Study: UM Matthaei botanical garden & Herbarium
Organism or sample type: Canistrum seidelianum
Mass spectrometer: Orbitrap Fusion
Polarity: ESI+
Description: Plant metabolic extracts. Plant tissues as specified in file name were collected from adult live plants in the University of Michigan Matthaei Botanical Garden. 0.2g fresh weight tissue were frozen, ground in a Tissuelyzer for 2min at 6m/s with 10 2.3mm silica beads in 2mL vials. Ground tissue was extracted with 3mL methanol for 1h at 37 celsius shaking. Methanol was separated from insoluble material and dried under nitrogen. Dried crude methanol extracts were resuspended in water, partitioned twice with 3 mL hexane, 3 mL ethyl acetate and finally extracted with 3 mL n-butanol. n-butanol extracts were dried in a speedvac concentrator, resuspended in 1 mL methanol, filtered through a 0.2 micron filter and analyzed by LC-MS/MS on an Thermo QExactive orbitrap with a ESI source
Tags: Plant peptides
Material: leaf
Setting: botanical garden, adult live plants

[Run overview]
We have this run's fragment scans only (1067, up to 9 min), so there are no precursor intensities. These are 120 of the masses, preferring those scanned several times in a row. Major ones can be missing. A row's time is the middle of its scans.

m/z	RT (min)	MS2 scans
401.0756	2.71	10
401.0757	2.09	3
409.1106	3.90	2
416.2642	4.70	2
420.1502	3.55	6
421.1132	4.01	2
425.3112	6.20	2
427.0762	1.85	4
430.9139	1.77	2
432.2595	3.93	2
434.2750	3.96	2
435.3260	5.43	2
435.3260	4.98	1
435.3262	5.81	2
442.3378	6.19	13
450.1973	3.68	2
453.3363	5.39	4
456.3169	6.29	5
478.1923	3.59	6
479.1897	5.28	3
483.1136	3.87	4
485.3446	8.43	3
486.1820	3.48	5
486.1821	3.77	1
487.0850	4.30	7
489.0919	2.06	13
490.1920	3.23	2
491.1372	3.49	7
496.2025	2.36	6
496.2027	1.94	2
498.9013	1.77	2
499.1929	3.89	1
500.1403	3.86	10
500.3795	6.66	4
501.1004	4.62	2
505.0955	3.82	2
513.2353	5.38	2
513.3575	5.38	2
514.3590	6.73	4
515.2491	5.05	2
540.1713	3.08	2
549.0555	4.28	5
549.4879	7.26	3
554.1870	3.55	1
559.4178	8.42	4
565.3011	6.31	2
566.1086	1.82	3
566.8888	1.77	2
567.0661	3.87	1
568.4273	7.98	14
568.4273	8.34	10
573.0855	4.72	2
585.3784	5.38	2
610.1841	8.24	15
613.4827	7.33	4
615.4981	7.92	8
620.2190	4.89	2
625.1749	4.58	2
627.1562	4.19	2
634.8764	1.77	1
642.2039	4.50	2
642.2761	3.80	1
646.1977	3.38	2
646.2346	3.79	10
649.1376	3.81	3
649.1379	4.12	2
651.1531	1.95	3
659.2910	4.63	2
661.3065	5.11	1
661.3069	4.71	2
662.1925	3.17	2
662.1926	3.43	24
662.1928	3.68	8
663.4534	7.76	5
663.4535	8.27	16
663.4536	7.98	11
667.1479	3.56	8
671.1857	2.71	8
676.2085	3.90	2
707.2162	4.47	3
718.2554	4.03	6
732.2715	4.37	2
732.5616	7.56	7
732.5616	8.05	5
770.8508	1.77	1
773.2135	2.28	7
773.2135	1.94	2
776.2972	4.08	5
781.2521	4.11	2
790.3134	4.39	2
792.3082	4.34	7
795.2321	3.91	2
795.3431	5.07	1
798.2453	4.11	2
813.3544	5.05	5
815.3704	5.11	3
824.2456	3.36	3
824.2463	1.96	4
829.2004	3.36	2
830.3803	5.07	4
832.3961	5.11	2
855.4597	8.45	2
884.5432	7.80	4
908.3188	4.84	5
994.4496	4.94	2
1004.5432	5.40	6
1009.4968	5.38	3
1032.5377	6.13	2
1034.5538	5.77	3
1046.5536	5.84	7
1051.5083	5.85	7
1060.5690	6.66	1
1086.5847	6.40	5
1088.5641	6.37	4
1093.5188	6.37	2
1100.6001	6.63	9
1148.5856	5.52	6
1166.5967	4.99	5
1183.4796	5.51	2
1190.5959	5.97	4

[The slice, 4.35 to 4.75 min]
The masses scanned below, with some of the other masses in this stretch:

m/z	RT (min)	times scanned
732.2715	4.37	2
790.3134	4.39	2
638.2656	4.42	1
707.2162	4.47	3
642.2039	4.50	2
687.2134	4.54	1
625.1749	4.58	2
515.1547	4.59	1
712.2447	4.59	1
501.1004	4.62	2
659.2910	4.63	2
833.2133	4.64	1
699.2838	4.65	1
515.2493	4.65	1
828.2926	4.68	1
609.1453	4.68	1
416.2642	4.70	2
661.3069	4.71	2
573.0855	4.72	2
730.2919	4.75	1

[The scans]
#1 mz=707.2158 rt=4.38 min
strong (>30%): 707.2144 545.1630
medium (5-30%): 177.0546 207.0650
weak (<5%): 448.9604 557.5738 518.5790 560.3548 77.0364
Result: Ion formula probably C31H40NaO17+.
Fragment ions: 177.0546: C10H9O3+; 207.0650: C11H11O4+; 545.1630: C25H30NaO12+; 707.2144: C31H40NaO17+ (precursor)

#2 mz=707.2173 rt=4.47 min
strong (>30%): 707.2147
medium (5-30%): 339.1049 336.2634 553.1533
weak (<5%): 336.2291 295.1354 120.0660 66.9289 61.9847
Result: The ion is C33H39O17+. A better scan would help confirm this.

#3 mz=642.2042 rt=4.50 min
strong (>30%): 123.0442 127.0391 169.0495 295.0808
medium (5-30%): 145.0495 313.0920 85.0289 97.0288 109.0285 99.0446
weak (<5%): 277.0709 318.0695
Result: Likely formula C28H32O16 ([M+NH4]+, ion C28H36NO16+).
Fragment ions: 85.0289: C4H5O2+; 97.0288: C5H5O2+; 99.0446: C5H7O2+; 109.0285: C6H5O2+; 123.0442: C7H7O2+; 127.0391: C6H7O3+; 145.0495: C6H9O4+; 169.0495: C8H9O4+; 277.0709: C14H13O6+; 295.0808: C14H15O7+; 313.0920: C14H17O8+

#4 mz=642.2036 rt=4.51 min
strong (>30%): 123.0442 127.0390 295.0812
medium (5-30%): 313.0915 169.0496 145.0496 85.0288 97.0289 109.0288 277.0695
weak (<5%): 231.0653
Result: Likely formula C28H32O16 ([M+NH4]+, ion C28H36NO16+).
Fragment ions: 85.0288: C4H5O2+; 97.0289: C5H5O2+; 109.0288: C6H5O2+; 123.0442: C7H7O2+; 127.0390: C6H7O3+; 145.0496: C6H9O4+; 169.0496: C8H9O4+; 231.0653: C13H11O4+; 277.0695: C14H13O6+; 295.0812: C14H15O7+; 313.0915: C14H17O8+

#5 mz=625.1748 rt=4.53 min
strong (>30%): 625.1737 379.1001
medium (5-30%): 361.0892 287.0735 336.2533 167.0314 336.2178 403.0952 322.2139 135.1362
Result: Likely formula C26H34O16 ([M+Na]+, ion C26H34NaO16+). Likely class: Cinnamic acids and derivatives.
Fragment ions: 167.0314: C6H8NaO4+; 287.0735: C10H16NaO8+; 322.2139: C19H30O4+•; 361.0892: C16H18NaO8+; 379.1001: C16H20NaO9+; 625.1737: C26H34NaO16+ (precursor)

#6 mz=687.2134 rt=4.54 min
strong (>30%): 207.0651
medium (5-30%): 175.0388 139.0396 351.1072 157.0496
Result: Ion formula probably C30H39O18+.
Fragment ions: 139.0396: C7H7O3+; 157.0496: C7H9O4+; 175.0388: C10H7O3+; 207.0651: C11H11O4+; 351.1072: C17H19O8+

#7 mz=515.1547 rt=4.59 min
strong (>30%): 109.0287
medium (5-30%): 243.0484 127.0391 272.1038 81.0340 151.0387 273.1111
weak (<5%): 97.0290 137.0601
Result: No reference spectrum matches. No formula scored well. Small ions: 127.0391 C6H7O3+, 109.0287 C6H5O2+, 81.0340 C5H5O+.

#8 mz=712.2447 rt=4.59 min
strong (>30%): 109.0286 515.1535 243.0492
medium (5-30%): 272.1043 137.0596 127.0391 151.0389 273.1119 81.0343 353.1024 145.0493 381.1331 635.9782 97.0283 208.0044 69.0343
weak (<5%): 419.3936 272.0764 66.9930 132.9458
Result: Ion formula probably C32H42NO17+.
Fragment ions: 69.0343: C4H5O+; 81.0343: C5H5O+; 97.0283: C5H5O2+; 109.0286: C6H5O2+; 127.0391: C6H7O3+; 137.0596: C8H9O2+; 145.0493: C6H9O4+; 151.0389: C8H7O3+; 243.0492: C10H11O7+; 272.0764: C11H14NO7+; 272.1043: C16H16O4+•; 273.1119: C16H17O4+; 353.1024: C20H17O6+; 381.1331: C22H21O6+; 515.1535: C26H27O11+
Chance of each structure for C32H38O17 [M+NH4]+: COc1cc(C2C3C(=O)OCC4OC(CO)(OC5OC(CO)C(O)C(O)C5O)C(OC(=O)C3C2c2ccc(O)c(OC)c2)C4O)ccc1O (34%); Sucrose 1',4'-(4,4'-dihydroxy-3,3'-dimethoxy-b-truxinate), COc1cc(C2C3C(=O)OCC4(OC5OC(CO)C(O)C(O)C5O)OC(CO)C(OC(=O)C3C2c2ccc(O)c(OC)c2)C4O)ccc1O (7%); other (59%)

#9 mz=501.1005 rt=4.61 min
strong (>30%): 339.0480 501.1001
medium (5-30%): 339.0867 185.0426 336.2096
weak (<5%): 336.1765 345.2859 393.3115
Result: The ion is C22H22NaO12+.
Fragment ions: 185.0426: C6H10NaO5+; 339.0480: C16H12NaO7+; 339.0867: C19H15O6+; 501.1001: C22H22NaO12+ (precursor)
Chance of each structure for C22H22O12 [M+Na]+: Nepitrin, COc1c(OC2OC(CO)C(O)C(O)C2O)cc2oc(-c3ccc(O)c(O)c3)cc(=O)c2c1O (23%); COc1c(OC2OC(CO)C(O)C(O)C2O)cc2occ(-c3ccc(O)c(O)c3)c(=O)c2c1O (4%); other (73%)

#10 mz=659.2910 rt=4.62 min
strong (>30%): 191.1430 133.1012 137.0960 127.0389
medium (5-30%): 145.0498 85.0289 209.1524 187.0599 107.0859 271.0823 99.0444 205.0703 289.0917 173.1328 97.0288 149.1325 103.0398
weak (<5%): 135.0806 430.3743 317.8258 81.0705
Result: Likely formula C31H46O15 ([M+H]+, ion C31H47O15+).
Fragment ions: 81.0705: C6H9+; 85.0289: C4H5O2+; 97.0288: C5H5O2+; 99.0444: C5H7O2+; 103.0398: C4H7O3+; 107.0859: C8H11+; 127.0389: C6H7O3+; 133.1012: C10H13+; 135.0806: C9H11O+; 137.0960: C9H13O+; 145.0498: C6H9O4+; 149.1325: C11H17+; 173.1328: C13H17+; 187.0599: C8H11O5+; 191.1430: C13H19O+; 205.0703: C8H13O6+; 271.0823: C12H15O7+; 289.0917: C12H17O8+

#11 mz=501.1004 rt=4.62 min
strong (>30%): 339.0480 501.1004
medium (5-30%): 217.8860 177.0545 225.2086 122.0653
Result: Likely formula C22H22O12 ([M+Na]+, ion C22H22NaO12+).
Fragment ions: 177.0545: C10H9O3+; 339.0480: C16H12NaO7+; 501.1004: C22H22NaO12+ (precursor)

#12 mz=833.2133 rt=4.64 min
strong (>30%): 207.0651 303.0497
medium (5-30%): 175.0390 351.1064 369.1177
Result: [M+H]+ of C38H40O21; a weak lead is Quercetin 3-(6'''-sinapylglucosyl)(1->2)-galactoside, COc1cc(C=CC(=O)OCC2OC(OC3C(Oc4c(-c5ccc(O)c(O)c5)oc5cc(O)cc(O)c5c4=O)OC(CO)C(O)C3O)C(O)C(O)C2O)cc(OC)c1O or something close to it. Likely class: Flavonoids.
Fragment ions: 175.0390: C10H7O3+; 207.0651: C11H11O4+; 303.0497: C15H11O7+; 351.1064: C17H19O8+; 369.1177: C17H21O9+
Chance of each structure for C38H40O21 [M+H]+: Quercetin 3-(6'''-sinapylglucosyl)(1->2)-galactoside, COc1cc(C=CC(=O)OCC2OC(OC3C(Oc4c(-c5ccc(O)c(O)c5)oc5cc(O)cc(O)c5c4=O)OC(CO)C(O)C3O)C(O)C(O)C2O)cc(OC)c1O (22%); COc1cc(C=CC(=O)OC2C(OC3C(Oc4c(-c5ccc(O)c(O)c5)oc5cc(O)cc(O)c5c4=O)OC(CO)C(O)C3O)OC(CO)C(O)C2O)cc(OC)c1O (in silico) (4%); COc1cc(C=CC(=O)OCC2OC(Oc3c(-c4ccc(O)c(O)c4)oc4cc(O)cc(O)c4c3=O)C(OC3OC(CO)C(O)C(O)C3O)C(O)C2O)cc(OC)c1O (in silico) (4%); other (70%)

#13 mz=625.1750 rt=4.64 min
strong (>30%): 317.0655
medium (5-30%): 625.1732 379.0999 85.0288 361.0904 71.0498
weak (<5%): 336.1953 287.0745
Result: The ion is C28H33O16+. Likely class: Flavonoids.
Fragment ions: 71.0498: C4H7O+; 85.0288: C4H5O2+; 317.0655: C16H13O7+; 361.0904: C18H17O8+; 625.1732: C28H33O16+ (precursor)

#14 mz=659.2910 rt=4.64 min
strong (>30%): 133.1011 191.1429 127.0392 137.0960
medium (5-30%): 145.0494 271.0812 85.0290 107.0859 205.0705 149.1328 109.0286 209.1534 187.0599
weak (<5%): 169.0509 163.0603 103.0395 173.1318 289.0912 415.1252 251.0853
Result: Likely formula C31H46O15 ([M+H]+, ion C31H47O15+).
Fragment ions: 85.0290: C4H5O2+; 103.0395: C4H7O3+; 107.0859: C8H11+; 109.0286: C6H5O2+; 127.0392: C6H7O3+; 133.1011: C10H13+; 137.0960: C9H13O+; 145.0494: C6H9O4+; 149.1328: C11H17+; 163.0603: C6H11O5+; 173.1318: C13H17+; 187.0599: C8H11O5+; 191.1429: C13H19O+; 205.0705: C8H13O6+; 209.1534: C13H21O2+; 251.0853: C20H11+; 271.0812: C12H15O7+; 289.0912: C12H17O8+; 415.1252: C18H23O11+

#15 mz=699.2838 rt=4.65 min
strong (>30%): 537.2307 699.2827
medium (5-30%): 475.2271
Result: Likely formula C31H48O16 ([M+Na]+, ion C31H48NaO16+).
Fragment ions: 537.2307: C25H38NaO11+; 699.2827: C31H48NaO16+ (precursor)

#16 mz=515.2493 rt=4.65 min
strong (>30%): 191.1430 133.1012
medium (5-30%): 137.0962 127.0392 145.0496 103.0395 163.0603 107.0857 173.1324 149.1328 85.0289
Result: The ion is C25H39O11+.
Fragment ions: 85.0289: C4H5O2+; 103.0395: C4H7O3+; 107.0857: C8H11+; 127.0392: C6H7O3+; 133.1012: C10H13+; 137.0962: C9H13O+; 145.0496: C6H9O4+; 149.1328: C11H17+; 163.0603: C6H11O5+; 173.1324: C13H17+; 191.1430: C13H19O+

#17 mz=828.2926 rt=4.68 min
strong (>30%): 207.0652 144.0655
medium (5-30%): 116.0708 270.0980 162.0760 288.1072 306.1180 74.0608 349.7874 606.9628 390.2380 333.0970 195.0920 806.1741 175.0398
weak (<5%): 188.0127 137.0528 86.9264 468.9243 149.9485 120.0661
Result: Ion formula probably C37H50NO20+.
Fragment ions: 162.0760: C6H12NO4+; 175.0398: C10H7O3+; 207.0652: C11H11O4+; 270.0980: C12H16NO6+; 288.1072: C12H18NO7+; 306.1180: C12H20NO8+; 333.0970: C17H17O7+

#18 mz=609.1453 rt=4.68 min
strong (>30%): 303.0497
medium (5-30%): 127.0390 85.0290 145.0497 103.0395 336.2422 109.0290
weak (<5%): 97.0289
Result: [M+H]+ of C27H28O16; a weak lead is CC(O)(CC(=O)O)CC(=O)OCC1OC(Oc2c(-c3ccc(O)c(O)c3)oc3cc(O)cc(O)c3c2=O)C(O)C(O)C1O or something close to it.
Fragment ions: 85.0290: C4H5O2+; 97.0289: C5H5O2+; 103.0395: C4H7O3+; 109.0290: C6H5O2+; 127.0390: C6H7O3+; 145.0497: C6H9O4+; 303.0497: C15H11O7+
Chance of each structure for C27H28O16 [M+H]+: CC(O)(CC(=O)O)CC(=O)OCC1OC(Oc2c(-c3ccc(O)c(O)c3)oc3cc(O)cc(O)c3c2=O)C(O)C(O)C1O (34%); other (66%)

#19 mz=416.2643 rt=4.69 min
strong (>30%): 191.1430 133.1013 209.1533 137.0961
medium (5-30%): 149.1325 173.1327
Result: Likely formula C21H34O7 ([M+NH4]+, ion C21H38NO7+).
Fragment ions: 133.1013: C10H13+; 137.0961: C9H13O+; 149.1325: C11H17+; 173.1327: C13H17+; 191.1430: C13H19O+; 209.1533: C13H21O2+

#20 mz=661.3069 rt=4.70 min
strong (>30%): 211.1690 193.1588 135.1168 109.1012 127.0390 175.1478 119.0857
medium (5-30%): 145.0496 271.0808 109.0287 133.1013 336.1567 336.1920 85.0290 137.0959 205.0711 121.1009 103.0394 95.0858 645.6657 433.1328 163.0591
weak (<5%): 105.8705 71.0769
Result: Likely formula C31H48O15 ([M+H]+, ion C31H49O15+).
Fragment ions: 85.0290: C4H5O2+; 95.0858: C7H11+; 103.0394: C4H7O3+; 109.0287: C6H5O2+; 109.1012: C8H13+; 119.0857: C9H11+; 121.1009: C9H13+; 127.0390: C6H7O3+; 133.1013: C10H13+; 135.1168: C10H15+; 137.0959: C9H13O+; 145.0496: C6H9O4+; 175.1478: C13H19+; 193.1588: C13H21O+; 205.0711: C8H13O6+; 211.1690: C13H23O2+; 271.0808: C12H15O7+; 336.1567: C18H24O6+•; 336.1920: C19H28O5+•; 433.1328: C18H25O12+

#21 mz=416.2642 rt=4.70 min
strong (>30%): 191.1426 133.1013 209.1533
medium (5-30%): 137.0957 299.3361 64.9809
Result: Likely formula C21H34O7 ([M+NH4]+, ion C21H38NO7+).
Fragment ions: 133.1013: C10H13+; 137.0957: C9H13O+; 191.1426: C13H19O+; 209.1533: C13H21O2+

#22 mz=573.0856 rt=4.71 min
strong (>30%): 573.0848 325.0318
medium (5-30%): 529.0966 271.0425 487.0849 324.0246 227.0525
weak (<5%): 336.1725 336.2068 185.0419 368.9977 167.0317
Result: C24H22O15, [M+Na]+: Quercetin 3-O-malonylglucoside or an isomer (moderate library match). O=C(O)CC(=O)OCC1OC(Oc2c(-c3ccc(O)c(O)c3)oc3cc(O)cc(O)c3c2=O)C(O)C(O)C1O. Compound class: Phenylpropanoids and polyketides > Flavonoids.
Fragment ions: 167.0317: C6H8NaO4+; 185.0419: C6H10NaO5+; 227.0525: C8H12NaO6+; 271.0425: C9H12NaO8+; 324.0246: C15H9NaO7+•; 325.0318: C15H10NaO7+; 487.0849: C21H20NaO12+ (loss of C3H2O3); 529.0966: C23H22NaO13+ (loss of CO2); 573.0848: C24H22NaO15+ (precursor)

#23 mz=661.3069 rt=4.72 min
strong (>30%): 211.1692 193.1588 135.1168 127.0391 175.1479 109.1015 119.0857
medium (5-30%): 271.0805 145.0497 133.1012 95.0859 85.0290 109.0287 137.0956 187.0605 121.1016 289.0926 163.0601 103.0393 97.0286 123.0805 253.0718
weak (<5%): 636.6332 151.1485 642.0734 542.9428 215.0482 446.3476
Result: Likely formula C31H48O15 ([M+H]+, ion C31H49O15+).
Fragment ions: 85.0290: C4H5O2+; 95.0859: C7H11+; 97.0286: C5H5O2+; 103.0393: C4H7O3+; 109.0287: C6H5O2+; 109.1015: C8H13+; 119.0857: C9H11+; 121.1016: C9H13+; 123.0805: C8H11O+; 127.0391: C6H7O3+; 133.1012: C10H13+; 135.1168: C10H15+; 137.0956: C9H13O+; 145.0497: C6H9O4+; 151.1485: C11H19+; 163.0601: C6H11O5+; 175.1479: C13H19+; 187.0605: C8H11O5+; 193.1588: C13H21O+; 211.1692: C13H23O2+; 253.0718: C12H13O6+; 271.0805: C12H15O7+; 289.0926: C12H17O8+

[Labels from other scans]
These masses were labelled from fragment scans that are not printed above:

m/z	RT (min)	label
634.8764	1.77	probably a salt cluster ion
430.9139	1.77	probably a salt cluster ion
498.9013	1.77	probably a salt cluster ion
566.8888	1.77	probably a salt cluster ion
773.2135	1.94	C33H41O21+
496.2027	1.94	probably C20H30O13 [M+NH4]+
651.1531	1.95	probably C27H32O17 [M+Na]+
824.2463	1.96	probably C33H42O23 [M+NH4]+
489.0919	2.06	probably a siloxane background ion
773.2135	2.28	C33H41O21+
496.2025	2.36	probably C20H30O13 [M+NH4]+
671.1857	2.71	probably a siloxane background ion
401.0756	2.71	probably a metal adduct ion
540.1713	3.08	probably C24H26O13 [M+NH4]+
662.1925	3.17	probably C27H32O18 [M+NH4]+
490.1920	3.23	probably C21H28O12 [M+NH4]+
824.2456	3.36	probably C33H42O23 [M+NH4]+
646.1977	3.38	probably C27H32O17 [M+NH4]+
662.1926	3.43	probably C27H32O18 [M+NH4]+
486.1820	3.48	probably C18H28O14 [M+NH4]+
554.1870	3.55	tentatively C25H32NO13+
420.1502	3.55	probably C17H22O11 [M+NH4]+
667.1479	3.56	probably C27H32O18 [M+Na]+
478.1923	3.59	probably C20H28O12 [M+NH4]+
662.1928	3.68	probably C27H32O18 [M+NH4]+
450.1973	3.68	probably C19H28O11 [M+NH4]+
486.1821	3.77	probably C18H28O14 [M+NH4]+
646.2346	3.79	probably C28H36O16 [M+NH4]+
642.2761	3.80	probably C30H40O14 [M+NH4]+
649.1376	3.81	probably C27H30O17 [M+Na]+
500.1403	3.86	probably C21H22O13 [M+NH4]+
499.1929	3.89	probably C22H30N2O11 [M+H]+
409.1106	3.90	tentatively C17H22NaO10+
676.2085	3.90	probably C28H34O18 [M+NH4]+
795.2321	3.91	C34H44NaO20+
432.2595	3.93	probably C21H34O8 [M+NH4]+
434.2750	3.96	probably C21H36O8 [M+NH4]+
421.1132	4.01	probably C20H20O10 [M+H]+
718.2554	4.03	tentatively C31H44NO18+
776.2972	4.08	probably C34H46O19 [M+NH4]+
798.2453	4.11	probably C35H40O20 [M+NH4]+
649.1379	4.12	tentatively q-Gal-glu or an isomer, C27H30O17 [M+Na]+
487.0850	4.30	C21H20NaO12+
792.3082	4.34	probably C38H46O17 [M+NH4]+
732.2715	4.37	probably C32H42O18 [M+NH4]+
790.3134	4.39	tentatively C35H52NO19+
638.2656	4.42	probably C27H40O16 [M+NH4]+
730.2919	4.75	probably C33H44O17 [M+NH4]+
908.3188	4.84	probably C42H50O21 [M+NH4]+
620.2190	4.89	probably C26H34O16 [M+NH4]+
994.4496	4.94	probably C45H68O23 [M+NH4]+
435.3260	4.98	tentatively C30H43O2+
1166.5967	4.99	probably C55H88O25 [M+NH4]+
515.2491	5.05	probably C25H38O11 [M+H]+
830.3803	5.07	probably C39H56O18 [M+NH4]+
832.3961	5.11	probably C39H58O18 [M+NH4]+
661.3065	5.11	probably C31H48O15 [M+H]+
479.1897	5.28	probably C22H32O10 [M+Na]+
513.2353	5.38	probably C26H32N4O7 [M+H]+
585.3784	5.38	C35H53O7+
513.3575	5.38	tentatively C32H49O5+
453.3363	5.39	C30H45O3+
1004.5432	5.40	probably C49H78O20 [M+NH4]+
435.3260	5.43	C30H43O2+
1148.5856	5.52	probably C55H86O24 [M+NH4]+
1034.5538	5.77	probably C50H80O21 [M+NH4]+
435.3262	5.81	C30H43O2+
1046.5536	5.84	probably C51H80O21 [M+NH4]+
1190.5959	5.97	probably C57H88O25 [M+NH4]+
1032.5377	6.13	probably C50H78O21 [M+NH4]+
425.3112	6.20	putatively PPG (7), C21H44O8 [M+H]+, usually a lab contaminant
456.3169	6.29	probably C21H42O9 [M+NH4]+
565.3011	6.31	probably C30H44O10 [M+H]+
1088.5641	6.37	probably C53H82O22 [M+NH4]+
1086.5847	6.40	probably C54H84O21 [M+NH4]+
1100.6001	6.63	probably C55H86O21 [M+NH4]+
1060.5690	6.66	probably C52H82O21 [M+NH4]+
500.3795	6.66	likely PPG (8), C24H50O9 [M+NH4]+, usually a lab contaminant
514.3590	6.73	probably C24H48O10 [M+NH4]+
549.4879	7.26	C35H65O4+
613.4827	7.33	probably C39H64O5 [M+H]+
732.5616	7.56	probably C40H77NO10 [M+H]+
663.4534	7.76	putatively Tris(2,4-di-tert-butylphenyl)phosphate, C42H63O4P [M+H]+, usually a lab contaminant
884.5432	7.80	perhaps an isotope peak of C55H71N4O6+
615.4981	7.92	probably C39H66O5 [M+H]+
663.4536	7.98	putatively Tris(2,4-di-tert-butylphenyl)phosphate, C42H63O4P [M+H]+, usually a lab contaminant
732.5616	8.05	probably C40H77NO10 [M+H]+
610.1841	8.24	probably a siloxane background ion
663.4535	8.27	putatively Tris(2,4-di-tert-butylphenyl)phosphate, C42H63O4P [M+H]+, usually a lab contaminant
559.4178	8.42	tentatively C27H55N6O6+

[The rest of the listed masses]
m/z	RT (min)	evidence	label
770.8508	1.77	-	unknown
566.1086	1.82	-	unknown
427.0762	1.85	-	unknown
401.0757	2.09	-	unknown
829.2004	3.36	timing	probably [M+Na]+ of the molecule that gives 824.2456 (C33H42O23)
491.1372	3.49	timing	probably [M+Na]+ of the molecule that gives 486.1820 (C18H28O14)
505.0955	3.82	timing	probably [M+Na]+ of the molecule that gives 500.1403 (C21H22O13)
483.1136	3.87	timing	probably [M+H]+ of the molecule that gives 500.1403 (C21H22O13)
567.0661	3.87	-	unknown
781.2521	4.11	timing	probably [M+Na]+ of the molecule that gives 776.2972 (C34H46O19)
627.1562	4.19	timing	probably [M+H]+ of the molecule that gives 649.1379 (tentatively q-Gal-glu or an isomer)
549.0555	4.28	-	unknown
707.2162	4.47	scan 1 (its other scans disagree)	tentatively C31H40NaO17+
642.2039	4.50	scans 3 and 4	probably C28H32O16 [M+NH4]+
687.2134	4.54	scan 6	tentatively C30H39O18+
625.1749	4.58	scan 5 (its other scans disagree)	probably C26H34O16 [M+Na]+
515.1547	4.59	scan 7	unknown
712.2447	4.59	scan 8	tentatively C32H42NO17+
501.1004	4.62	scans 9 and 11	probably C22H22O12 [M+Na]+
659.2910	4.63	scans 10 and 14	probably C31H46O15 [M+H]+
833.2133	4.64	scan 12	tentatively Quercetin 3-(6'''-sinapylglucosyl)(1->2)-galactoside or an isomer, C38H40O21 [M+H]+
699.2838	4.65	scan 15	probably C31H48O16 [M+Na]+
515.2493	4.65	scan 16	C25H39O11+
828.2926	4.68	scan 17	tentatively C37H50NO20+
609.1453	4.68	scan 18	tentatively CC(O)(CC(=O)O)CC(=O)OCC1OC(Oc2c(-c3ccc(O)c(O)c3)oc3cc(O)cc(O)c3c2=O)C(O)C(O)C1O or an isomer, C27H28O16 [M+H]+
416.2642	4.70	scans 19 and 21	probably C21H34O7 [M+NH4]+
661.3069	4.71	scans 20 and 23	probably C31H48O15 [M+H]+
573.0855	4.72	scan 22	tentatively Quercetin 3-O-malonylglucoside or an isomer, C24H22O15 [M+Na]+
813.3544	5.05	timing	probably [M+H]+ of the molecule that gives 830.3803 (C39H56O18)
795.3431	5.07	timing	probably [M+H-H2O]+ of the molecule that gives 830.3803 (C39H56O18)
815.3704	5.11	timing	probably [M+H]+ of the molecule that gives 832.3961 (C39H58O18)
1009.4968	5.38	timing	probably [M+Na]+ of the molecule that gives 1004.5432 (C49H78O20)
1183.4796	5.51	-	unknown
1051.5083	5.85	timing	probably [M+Na]+ of the molecule that gives 1046.5536 (C51H80O21)
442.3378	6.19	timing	probably [M+NH4]+ of the molecule that gives 425.3112 (putatively PPG (7)), usually a lab contaminant
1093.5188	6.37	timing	probably [M+Na]+ of the molecule that gives 1088.5641 (C53H82O22)
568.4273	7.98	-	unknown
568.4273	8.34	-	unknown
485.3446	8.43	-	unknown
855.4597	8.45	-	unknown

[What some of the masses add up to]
- At 3.36 min, 2 masses probably come from one molecule, C33H42O23: 824.2456 [M+NH4]+ and 829.2004 [M+Na]+.
- At 3.48 min, 2 masses probably come from one molecule, C18H28O14: 486.1820 [M+NH4]+ and 491.1372 [M+Na]+.
- At 3.86 min, 3 masses probably come from one molecule, C21H22O13: 500.1403 [M+NH4]+, 483.1136 [M+H]+ and 505.0955 [M+Na]+.
- At 4.08 min, 2 masses probably come from one molecule, C34H46O19: 776.2972 [M+NH4]+ and 781.2521 [M+Na]+.
- At 4.12 min, 2 masses probably come from one molecule, tentatively q-Gal-glu or an isomer (C27H30O17): 649.1379 [M+Na]+ and 627.1562 [M+H]+.
- At 5.07 min, 3 masses probably come from one molecule, C39H56O18: 830.3803 [M+NH4]+, 813.3544 [M+H]+ and 795.3431 [M+H-H2O]+.
- At 5.11 min, 2 masses probably come from one molecule, C39H58O18: 832.3961 [M+NH4]+ and 815.3704 [M+H]+.
- At 5.40 min, 2 masses probably come from one molecule, C49H78O20: 1004.5432 [M+NH4]+ and 1009.4968 [M+Na]+.
- At 5.84 min, 2 masses probably come from one molecule, C51H80O21: 1046.5536 [M+NH4]+ and 1051.5083 [M+Na]+.
- At 6.20 min, 2 masses probably come from one molecule, putatively PPG (7) (C21H44O8), usually a lab contaminant: 425.3112 [M+H]+ and 442.3378 [M+NH4]+.
- At 6.37 min, 2 masses probably come from one molecule, C53H82O22: 1088.5641 [M+NH4]+ and 1093.5188 [M+Na]+.